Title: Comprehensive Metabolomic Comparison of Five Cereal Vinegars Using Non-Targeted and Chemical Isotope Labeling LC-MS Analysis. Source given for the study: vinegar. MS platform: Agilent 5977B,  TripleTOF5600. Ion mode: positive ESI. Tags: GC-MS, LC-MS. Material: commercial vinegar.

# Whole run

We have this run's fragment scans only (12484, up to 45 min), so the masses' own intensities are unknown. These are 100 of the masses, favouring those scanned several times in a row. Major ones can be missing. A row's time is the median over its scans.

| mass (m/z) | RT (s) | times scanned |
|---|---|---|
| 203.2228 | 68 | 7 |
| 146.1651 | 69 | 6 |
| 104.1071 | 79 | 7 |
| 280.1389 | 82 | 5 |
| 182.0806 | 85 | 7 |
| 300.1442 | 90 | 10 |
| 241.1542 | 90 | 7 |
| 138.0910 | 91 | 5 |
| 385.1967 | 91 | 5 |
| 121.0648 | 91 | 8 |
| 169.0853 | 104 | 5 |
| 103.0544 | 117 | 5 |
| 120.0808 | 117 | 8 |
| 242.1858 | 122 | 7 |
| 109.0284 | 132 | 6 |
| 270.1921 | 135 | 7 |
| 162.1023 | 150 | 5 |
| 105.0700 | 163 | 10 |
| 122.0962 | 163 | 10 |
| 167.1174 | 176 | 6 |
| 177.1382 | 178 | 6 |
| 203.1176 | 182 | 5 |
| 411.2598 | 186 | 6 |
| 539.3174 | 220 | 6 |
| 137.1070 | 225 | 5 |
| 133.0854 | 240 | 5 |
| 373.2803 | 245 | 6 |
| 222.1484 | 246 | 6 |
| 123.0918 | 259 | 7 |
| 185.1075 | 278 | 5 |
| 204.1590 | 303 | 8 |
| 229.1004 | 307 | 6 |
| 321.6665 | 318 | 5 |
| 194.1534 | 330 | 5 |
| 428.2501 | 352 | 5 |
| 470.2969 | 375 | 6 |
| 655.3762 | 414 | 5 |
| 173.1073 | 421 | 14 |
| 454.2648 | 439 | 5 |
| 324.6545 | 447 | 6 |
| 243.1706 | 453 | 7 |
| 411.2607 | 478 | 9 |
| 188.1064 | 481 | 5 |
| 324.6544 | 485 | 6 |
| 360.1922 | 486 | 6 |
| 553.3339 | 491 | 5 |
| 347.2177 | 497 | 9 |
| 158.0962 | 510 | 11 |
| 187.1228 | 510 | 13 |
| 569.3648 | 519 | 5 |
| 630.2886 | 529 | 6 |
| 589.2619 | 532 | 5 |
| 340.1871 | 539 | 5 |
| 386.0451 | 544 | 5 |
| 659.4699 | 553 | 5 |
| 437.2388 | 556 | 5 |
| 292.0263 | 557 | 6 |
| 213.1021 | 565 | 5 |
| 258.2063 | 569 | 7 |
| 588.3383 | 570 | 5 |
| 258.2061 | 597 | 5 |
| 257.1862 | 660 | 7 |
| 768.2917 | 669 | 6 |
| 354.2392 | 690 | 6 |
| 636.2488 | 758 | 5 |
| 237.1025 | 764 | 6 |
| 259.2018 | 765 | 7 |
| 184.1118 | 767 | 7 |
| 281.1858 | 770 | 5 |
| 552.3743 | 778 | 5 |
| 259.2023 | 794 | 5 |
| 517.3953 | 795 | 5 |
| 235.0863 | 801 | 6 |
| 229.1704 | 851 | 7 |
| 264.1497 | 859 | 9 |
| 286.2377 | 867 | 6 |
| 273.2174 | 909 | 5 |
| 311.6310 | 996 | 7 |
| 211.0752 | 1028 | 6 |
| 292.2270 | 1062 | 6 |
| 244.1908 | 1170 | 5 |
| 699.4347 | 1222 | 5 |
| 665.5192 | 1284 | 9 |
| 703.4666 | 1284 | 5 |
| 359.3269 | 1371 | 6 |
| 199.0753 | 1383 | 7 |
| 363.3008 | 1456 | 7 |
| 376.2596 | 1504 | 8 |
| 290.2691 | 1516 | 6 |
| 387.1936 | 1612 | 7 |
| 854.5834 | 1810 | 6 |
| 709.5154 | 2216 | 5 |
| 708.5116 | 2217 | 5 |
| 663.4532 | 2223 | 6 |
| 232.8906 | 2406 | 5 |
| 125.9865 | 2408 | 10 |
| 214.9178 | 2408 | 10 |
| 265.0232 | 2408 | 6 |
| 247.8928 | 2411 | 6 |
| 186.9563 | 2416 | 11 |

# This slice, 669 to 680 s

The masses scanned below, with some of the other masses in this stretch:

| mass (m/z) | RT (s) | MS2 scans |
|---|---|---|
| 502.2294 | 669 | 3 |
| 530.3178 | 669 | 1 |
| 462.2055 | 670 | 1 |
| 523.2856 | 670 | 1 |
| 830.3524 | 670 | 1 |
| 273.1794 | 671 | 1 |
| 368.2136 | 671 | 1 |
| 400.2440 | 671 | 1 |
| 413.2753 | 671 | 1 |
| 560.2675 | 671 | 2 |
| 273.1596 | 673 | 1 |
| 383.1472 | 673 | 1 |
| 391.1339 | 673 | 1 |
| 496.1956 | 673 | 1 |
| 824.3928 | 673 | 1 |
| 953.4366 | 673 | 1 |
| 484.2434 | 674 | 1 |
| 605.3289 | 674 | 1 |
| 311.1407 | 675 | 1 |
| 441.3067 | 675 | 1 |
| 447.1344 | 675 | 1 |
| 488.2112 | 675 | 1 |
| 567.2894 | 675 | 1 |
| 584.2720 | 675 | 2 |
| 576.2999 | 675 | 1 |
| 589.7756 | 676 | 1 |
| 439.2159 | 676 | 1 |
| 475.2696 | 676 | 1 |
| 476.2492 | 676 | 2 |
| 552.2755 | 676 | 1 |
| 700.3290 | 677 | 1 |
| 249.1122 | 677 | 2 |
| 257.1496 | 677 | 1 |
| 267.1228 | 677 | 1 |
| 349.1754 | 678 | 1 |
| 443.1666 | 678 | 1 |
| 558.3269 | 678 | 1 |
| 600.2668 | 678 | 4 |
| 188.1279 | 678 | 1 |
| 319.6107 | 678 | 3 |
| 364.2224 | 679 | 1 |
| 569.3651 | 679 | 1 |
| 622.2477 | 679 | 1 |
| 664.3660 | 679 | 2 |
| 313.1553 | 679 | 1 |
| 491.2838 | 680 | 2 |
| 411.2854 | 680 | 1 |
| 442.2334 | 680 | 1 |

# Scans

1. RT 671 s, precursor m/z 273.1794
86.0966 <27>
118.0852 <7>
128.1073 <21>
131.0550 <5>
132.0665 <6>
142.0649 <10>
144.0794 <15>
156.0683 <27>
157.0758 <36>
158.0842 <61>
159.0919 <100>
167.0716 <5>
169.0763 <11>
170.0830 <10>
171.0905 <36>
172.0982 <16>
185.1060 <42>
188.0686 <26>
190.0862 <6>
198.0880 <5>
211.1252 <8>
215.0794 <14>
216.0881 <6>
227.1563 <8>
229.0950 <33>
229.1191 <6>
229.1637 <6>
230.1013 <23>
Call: Likely formula C13H24N2O4 ([M+H]+, ion C13H25N2O4+). Estimated probability 0.96. Class: Carboxylic acids and derivatives.
Peak assignments: m/z 86.0966 C5H12N+ loss of C8H13NO4; m/z 118.0852 C5H12NO2+ loss of C8H13NO2; m/z 128.1073 C7H14NO+ loss of C6H11NO3; m/z 132.0665 C5H10NO3+ loss of C8H15NO; m/z 142.0649 C10H8N+; m/z 157.0758 C10H9N2+; m/z 158.0842 C10H10N2+•; m/z 159.0919 C10H11N2+; m/z 171.0905 C11H11N2+; m/z 172.0982 C8H14NO3+ loss of C5H11NO; m/z 185.1060 C12H13N2+; m/z 229.1191 C10H17N2O4+ loss of C3H8

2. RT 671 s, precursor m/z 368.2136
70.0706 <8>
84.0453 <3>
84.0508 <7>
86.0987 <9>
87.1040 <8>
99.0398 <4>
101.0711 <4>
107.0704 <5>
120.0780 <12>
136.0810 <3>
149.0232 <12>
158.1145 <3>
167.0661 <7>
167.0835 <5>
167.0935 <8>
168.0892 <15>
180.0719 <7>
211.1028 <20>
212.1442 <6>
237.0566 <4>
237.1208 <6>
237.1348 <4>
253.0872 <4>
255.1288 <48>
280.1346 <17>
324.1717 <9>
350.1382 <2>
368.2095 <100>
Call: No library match. No formula scored well. Low-mass fragments fit 107.0704 C4H11O3+, 101.0711 C4H9N2O+, 84.0453 C4H6NO+.

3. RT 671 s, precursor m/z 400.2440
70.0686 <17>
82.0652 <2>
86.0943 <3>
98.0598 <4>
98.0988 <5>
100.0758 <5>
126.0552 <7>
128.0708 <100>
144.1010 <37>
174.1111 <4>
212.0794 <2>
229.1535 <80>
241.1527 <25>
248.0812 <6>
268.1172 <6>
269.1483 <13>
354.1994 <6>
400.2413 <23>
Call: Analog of diprotin A (CCC(C)C(N)C(=O)N1CCCC1C(=O)NC(C(=O)O)C(C)CC); mass difference +58.0055, +C2H2O2. So [M+H]+ of C19H33N3O6. Treat the relationship as a lead only.
Peak assignments: m/z 98.0598 C5H8NO+; m/z 126.0552 C6H8NO2+; m/z 128.0708 C6H10NO2+; m/z 144.1010 C7H14NO2+; m/z 229.1535 C11H21N2O3+ loss of C8H13NO3; m/z 269.1483 C13H21N2O4+ loss of C6H13NO2; m/z 400.2413 C19H34N3O6+ (precursor)

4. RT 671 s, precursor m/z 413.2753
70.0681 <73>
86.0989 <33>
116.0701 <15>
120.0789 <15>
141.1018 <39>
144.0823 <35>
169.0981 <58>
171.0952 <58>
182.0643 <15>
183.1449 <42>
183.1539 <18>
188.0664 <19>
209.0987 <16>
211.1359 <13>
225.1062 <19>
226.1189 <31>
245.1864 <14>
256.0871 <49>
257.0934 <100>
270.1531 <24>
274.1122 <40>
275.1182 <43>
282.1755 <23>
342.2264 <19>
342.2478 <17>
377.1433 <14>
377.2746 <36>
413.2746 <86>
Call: Tentative composition C20H37N4O5+. Some main peaks are unassigned, so the spectrum may be mixed.

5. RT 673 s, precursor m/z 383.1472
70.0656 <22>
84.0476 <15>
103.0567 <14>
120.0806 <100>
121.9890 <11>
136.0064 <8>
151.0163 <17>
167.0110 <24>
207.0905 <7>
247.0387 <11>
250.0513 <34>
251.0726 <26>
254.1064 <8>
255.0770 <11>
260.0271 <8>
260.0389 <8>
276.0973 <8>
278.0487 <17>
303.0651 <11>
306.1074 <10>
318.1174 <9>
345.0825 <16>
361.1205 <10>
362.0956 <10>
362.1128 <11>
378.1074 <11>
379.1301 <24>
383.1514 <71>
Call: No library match. No formula scored well. Low-mass fragments fit 120.0806 C8H10N+, 70.0656 C4H8N+. Commonly read as 120.0806 (phenylalanine immonium), 70.0656 (proline immonium), though other structures fit.

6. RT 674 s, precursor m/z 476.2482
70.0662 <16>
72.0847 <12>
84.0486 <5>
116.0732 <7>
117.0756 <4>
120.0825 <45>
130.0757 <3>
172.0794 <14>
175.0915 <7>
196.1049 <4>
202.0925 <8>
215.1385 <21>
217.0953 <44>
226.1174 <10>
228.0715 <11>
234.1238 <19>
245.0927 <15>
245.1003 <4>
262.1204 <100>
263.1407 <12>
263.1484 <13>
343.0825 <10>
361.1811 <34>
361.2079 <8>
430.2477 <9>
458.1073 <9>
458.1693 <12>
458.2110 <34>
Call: Tentative composition C23H34N5O6+. Estimated probability 0.65.
Peak assignments: m/z 70.0662 C4H8N+; m/z 202.0925 C6H12N5O3+; m/z 215.1385 C10H19N2O3+; m/z 226.1174 C10H16N3O3+; m/z 228.0715 C7H10N5O4+; m/z 234.1238 C12H16N3O2+; m/z 245.0927 C13H13N2O3+; m/z 263.1407 C14H19N2O3+; m/z 361.1811 C22H23N3O2+•; m/z 361.2079 C15H29N4O6+ loss of C8H5N; m/z 430.2477 C22H32N5O4+ loss of CH2O2

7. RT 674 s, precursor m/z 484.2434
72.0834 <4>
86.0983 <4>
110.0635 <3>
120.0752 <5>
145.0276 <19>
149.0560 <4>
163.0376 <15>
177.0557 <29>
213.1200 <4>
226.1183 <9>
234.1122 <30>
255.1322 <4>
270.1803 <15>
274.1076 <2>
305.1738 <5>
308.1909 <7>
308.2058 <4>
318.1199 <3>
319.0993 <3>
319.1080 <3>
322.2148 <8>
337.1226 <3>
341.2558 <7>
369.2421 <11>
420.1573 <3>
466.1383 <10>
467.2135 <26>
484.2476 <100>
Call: The ion is C26H34N3O6+. Estimated probability 0.99.
Peak assignments: m/z 145.0276 C9H5O2+; m/z 149.0560 C4H9N2O4+; m/z 163.0376 C7H5N3O2+•; m/z 177.0557 C10H9O3+; m/z 226.1183 C10H16N3O3+; m/z 234.1122 C13H16NO3+; m/z 255.1322 C12H19N2O4+; m/z 270.1803 C13H24N3O3+; m/z 274.1076 C15H16NO4+; m/z 305.1738 C18H25O4+ loss of C8H9N3O2; m/z 337.1226 C24H17O2+; m/z 369.2421 C24H33O3+ loss of C2HN3O3; m/z 484.2476 C26H34N3O6+ (precursor)

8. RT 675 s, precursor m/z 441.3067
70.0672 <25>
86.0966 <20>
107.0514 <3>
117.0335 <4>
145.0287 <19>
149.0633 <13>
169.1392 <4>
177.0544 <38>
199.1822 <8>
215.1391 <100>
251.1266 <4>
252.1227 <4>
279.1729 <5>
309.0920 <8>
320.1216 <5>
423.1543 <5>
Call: Likely formula C22H40N4O5 ([M+H]+, ion C22H41N4O5+). Estimated probability 0.82.
Chance of each structure for C22H40N4O5 [M+H]+: CCC(C)C(NC(=O)C(N)CC(C)C)C(=O)N1CCCC1C(=O)NC(C(=O)O)C(C)C (in silico) 0.05; CC(C)CC(N)C(=O)NC(CC(C)C)C(=O)N1CCCC1C(=O)NC(C(=O)O)C(C)C (in silico) 0.04; CCC(C)C(N)C(=O)NC(CC(C)C)C(=O)N1CCCC1C(=O)NC(C(=O)O)C(C)C (in silico) 0.03; CCC(C)C(N)C(=O)NC(C(=O)N1CCCC1C(=O)NC(C(=O)O)C(C)C)C(C)CC (in silico) 0.03; not listed 0.85
Peak assignments: m/z 86.0966 C5H12N+; m/z 117.0335 C8H5O+; m/z 145.0287 C9H5O2+; m/z 177.0544 C10H9O3+; m/z 215.1391 C10H19N2O3+; m/z 252.1227 C13H18NO4+ loss of C9H23N3O; m/z 279.1729 C20H23O+

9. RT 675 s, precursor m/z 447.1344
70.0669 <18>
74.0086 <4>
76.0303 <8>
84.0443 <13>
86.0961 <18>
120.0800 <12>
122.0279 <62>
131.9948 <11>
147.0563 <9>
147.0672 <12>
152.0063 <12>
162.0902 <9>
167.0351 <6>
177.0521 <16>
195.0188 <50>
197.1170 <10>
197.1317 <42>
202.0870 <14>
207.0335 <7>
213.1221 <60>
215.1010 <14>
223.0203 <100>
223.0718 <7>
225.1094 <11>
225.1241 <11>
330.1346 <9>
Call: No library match. No formula scored well. Low-mass fragments fit 86.0961 C5H12N+, 84.0443 C4H6NO+. Commonly read as 86.0961 (leucine or isoleucine immonium), though other structures fit.

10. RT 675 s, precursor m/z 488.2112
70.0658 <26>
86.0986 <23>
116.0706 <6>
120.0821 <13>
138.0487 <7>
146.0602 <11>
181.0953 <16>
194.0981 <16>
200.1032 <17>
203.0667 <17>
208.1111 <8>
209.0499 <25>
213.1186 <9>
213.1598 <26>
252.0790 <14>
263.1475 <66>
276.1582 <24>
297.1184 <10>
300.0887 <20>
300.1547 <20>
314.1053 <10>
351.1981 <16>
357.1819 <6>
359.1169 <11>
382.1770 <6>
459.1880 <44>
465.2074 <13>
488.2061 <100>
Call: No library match. No formula scored well. Low-mass fragments fit 116.0706 C5H10NO2+, 70.0658 C4H8N+. Commonly read as 70.0658 (proline immonium), though other structures fit.

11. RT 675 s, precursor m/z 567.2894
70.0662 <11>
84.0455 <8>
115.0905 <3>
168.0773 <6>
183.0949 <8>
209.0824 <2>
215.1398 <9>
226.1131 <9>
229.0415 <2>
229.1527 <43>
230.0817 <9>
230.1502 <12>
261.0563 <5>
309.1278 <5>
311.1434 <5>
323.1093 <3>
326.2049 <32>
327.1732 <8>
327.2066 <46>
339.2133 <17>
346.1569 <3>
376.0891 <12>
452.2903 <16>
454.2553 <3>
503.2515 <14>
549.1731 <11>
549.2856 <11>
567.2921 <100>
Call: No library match. No formula scored well. Low-mass fragments fit 84.0455 C4H6NO+, 70.0662 C4H8N+. Commonly read as 84.0455 (glutamate or glutamine fragment), 70.0662 (proline immonium), though other structures fit.

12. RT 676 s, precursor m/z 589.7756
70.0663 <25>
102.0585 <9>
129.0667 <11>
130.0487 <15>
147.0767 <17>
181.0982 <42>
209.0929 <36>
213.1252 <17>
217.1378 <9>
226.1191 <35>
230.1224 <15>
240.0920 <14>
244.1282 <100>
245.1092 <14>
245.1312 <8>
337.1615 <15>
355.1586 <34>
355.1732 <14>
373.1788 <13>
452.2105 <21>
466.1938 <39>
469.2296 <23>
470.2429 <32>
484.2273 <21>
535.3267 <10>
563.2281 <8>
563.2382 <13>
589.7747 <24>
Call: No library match. No formula scored well. Low-mass fragments fit 70.0663 C4H8N+. Commonly read as 70.0663 (proline immonium), though other structures fit.

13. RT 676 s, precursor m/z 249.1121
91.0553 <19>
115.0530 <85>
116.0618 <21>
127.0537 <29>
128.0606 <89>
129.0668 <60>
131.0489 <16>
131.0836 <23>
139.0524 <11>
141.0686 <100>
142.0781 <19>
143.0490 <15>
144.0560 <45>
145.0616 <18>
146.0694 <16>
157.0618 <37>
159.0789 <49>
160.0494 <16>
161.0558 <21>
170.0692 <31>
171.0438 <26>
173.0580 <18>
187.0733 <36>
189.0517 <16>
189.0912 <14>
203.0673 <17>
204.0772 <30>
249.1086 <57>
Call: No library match. No formula scored well. Losses from the precursor: C2H4O2 to 189.0912. Low-mass fragments fit 127.0537 C10H7+, 91.0553 C7H7+. Commonly read as 91.0553 (benzyl or tropylium), though other structures fit.

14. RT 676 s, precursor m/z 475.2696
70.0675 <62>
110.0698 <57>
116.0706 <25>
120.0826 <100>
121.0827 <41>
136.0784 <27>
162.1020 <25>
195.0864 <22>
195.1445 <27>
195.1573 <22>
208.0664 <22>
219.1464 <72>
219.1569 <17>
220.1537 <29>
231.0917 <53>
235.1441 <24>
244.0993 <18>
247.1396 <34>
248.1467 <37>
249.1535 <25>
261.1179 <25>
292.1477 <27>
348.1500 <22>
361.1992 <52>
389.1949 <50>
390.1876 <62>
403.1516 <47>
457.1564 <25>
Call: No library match. No formula scored well. Low-mass fragments fit 116.0706 C5H10NO2+.

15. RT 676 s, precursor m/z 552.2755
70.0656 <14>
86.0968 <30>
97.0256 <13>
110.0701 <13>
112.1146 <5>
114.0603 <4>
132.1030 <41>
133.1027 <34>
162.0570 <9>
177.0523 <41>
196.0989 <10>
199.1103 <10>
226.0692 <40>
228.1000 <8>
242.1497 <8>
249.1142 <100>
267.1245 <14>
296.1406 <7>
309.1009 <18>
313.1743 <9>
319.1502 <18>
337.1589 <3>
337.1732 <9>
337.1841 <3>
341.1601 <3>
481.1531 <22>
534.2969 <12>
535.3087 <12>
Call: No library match. No formula scored well. Low-mass fragments fit 132.1030 C6H14NO2+, 86.0968 C5H12N+, 70.0656 C4H8N+. Commonly read as 86.0968 (leucine or isoleucine immonium), though other structures fit.

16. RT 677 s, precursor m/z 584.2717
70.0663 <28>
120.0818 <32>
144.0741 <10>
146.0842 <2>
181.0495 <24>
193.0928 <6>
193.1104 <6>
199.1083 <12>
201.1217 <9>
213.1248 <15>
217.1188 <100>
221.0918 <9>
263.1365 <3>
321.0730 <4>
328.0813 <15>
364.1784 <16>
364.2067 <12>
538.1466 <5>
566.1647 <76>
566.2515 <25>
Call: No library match. No formula scored well. Low-mass fragments fit 120.0818 C8H10N+, 70.0663 C4H8N+. Commonly read as 120.0818 (phenylalanine immonium), 70.0663 (proline immonium), though other structures fit.

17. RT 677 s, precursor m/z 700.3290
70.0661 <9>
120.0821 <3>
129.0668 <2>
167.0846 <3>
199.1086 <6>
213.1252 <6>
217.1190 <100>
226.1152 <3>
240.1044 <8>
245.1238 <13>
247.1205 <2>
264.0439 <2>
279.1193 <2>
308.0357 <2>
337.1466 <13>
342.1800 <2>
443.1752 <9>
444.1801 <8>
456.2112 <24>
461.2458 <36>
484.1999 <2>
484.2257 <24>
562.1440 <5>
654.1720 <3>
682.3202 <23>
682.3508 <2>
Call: Level 4: C36H44F3N5O6 | [M+H]+.
Peak assignments: m/z 70.0661 C4H8N+; m/z 213.1252 C7H18FN2O4+; m/z 682.3202 C36H43F3N5O5+ loss of H2O

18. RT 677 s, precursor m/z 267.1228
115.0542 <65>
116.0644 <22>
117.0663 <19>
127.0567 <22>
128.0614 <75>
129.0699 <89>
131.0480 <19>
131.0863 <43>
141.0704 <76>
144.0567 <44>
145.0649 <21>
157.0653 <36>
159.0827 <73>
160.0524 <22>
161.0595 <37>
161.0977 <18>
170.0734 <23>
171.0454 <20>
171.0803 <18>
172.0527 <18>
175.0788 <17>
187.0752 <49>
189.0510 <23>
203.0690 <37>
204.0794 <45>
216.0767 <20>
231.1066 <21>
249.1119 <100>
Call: Likely formula C14H18O5 ([M+H]+, ion C14H19O5+). Estimated probability 0.94.
Peak assignments: m/z 115.0542 C9H7+ loss of C5H12O5; m/z 128.0614 C10H8+•; m/z 129.0699 C10H9+ loss of C4H10O5; m/z 131.0480 C9H7O+ loss of C5H12O4; m/z 131.0863 C10H11+ loss of C4H8O5; m/z 141.0704 C11H9+; m/z 144.0567 C10H8O+•; m/z 145.0649 C10H9O+ loss of C4H10O4; m/z 157.0653 C11H9O+; m/z 160.0524 C10H8O2+•; m/z 161.0595 C10H9O2+ loss of C4H10O3; m/z 170.0734 C12H10O+•; m/z 171.0454 C11H7O2+; m/z 171.0803 C12H11O+; m/z 172.0527 C11H8O2+•; m/z 187.0752 C12H11O2+; m/z 203.0690 C12H11O3+; m/z 204.0794 C12H12O3+•; m/z 216.0767 C13H12O3+•; m/z 249.1119 C14H17O4+ loss of H2O

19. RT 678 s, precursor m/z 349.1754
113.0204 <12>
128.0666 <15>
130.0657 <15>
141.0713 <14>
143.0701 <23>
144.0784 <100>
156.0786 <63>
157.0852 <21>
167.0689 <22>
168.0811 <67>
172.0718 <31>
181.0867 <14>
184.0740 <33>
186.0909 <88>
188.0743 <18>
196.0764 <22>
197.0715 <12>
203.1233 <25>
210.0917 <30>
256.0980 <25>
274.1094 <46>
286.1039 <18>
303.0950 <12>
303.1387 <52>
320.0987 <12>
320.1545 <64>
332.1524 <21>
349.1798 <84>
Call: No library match. No formula scored well. Low-mass fragments fit 130.0657 C9H8N+. Commonly read as 130.0657 (indole methylene), though other structures fit.

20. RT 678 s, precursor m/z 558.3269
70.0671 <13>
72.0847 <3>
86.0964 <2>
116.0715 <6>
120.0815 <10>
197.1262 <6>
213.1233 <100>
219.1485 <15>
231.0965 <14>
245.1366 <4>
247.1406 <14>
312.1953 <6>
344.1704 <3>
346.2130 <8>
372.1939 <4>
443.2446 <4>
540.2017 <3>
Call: Likely formula C29H43N5O6 ([M+H]+, ion C29H44N5O6+). Estimated probability 0.94.
Chance of each structure for C29H43N5O6 [M+H]+: CC(C)C(NC(=O)C(N)Cc1ccccc1)C(=O)NC(C(=O)N1CCCC1C(=O)N1CCCC1C(=O)O)C(C)C (in silico) 0.16; not listed 0.84
Peak assignments: m/z 116.0715 C5H10NO2+; m/z 120.0815 C8H10N+; m/z 213.1233 C10H17N2O3+; m/z 219.1485 C13H19N2O+; m/z 231.0965 C9H15N2O5+; m/z 247.1406 C9H19N4O4+; m/z 312.1953 C20H26NO2+; m/z 346.2130 C19H28N3O3+; m/z 372.1939 C20H26N3O4+ loss of C9H18N2O2

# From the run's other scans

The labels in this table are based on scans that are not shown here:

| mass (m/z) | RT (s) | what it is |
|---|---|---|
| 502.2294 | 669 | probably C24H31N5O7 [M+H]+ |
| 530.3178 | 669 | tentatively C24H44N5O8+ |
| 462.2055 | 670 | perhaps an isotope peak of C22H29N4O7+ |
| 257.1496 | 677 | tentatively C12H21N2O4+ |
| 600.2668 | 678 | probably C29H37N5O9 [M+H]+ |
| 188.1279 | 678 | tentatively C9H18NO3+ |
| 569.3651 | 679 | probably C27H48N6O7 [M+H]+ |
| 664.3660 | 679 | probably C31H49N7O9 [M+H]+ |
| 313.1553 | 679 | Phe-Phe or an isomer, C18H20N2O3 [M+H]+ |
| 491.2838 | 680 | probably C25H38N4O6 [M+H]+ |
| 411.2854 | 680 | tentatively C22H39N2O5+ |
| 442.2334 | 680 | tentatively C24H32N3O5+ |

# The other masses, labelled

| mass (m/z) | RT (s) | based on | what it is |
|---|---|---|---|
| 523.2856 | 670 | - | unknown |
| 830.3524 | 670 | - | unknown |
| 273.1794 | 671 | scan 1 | probably C13H24N2O4 [M+H]+ |
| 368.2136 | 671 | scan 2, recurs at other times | unknown (perhaps background, or a peak's tail) |
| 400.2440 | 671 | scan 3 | probably C19H33N3O6 [M+H]+ |
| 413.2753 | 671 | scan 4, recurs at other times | tentatively C20H37N4O5+ (the spectrum may be mixed) (perhaps background, or a peak's tail) |
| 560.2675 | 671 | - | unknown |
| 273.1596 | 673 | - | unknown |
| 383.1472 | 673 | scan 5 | unknown |
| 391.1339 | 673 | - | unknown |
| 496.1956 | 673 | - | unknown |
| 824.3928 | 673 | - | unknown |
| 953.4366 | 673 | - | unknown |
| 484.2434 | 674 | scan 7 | C26H34N3O6+ |
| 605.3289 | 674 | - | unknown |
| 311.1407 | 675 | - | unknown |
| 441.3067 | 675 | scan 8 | probably C22H40N4O5 [M+H]+ |
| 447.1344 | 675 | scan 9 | unknown |
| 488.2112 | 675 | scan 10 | unknown |
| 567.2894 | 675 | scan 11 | unknown |
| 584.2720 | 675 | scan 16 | unknown |
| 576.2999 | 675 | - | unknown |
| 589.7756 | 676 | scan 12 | unknown |
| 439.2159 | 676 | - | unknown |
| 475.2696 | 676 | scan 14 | unknown |
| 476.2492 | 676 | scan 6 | tentatively C23H34N5O6+ |
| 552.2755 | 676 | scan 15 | unknown |
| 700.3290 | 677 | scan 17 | probably C36H44F3N5O6 [M+H]+ |
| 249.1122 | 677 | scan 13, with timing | probably [M+H-H2O]+ of the molecule that gives 267.1228 (C14H18O5) |
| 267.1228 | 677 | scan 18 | probably C14H18O5 [M+H]+ |
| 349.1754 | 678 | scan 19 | unknown |
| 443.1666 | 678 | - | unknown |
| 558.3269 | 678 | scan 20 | probably C29H43N5O6 [M+H]+ |
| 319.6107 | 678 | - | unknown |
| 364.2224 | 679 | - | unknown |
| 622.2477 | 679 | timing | probably [M+Na]+ of the molecule that gives 600.2668 (C29H37N5O9) |

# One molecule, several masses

- At 677 s, 2 masses probably come from one molecule, C14H18O5: 267.1228 [M+H]+ and 249.1122 [M+H-H2O]+.
- At 678 s, 2 masses probably come from one molecule, C29H37N5O9: 600.2668 [M+H]+ and 622.2477 [M+Na]+.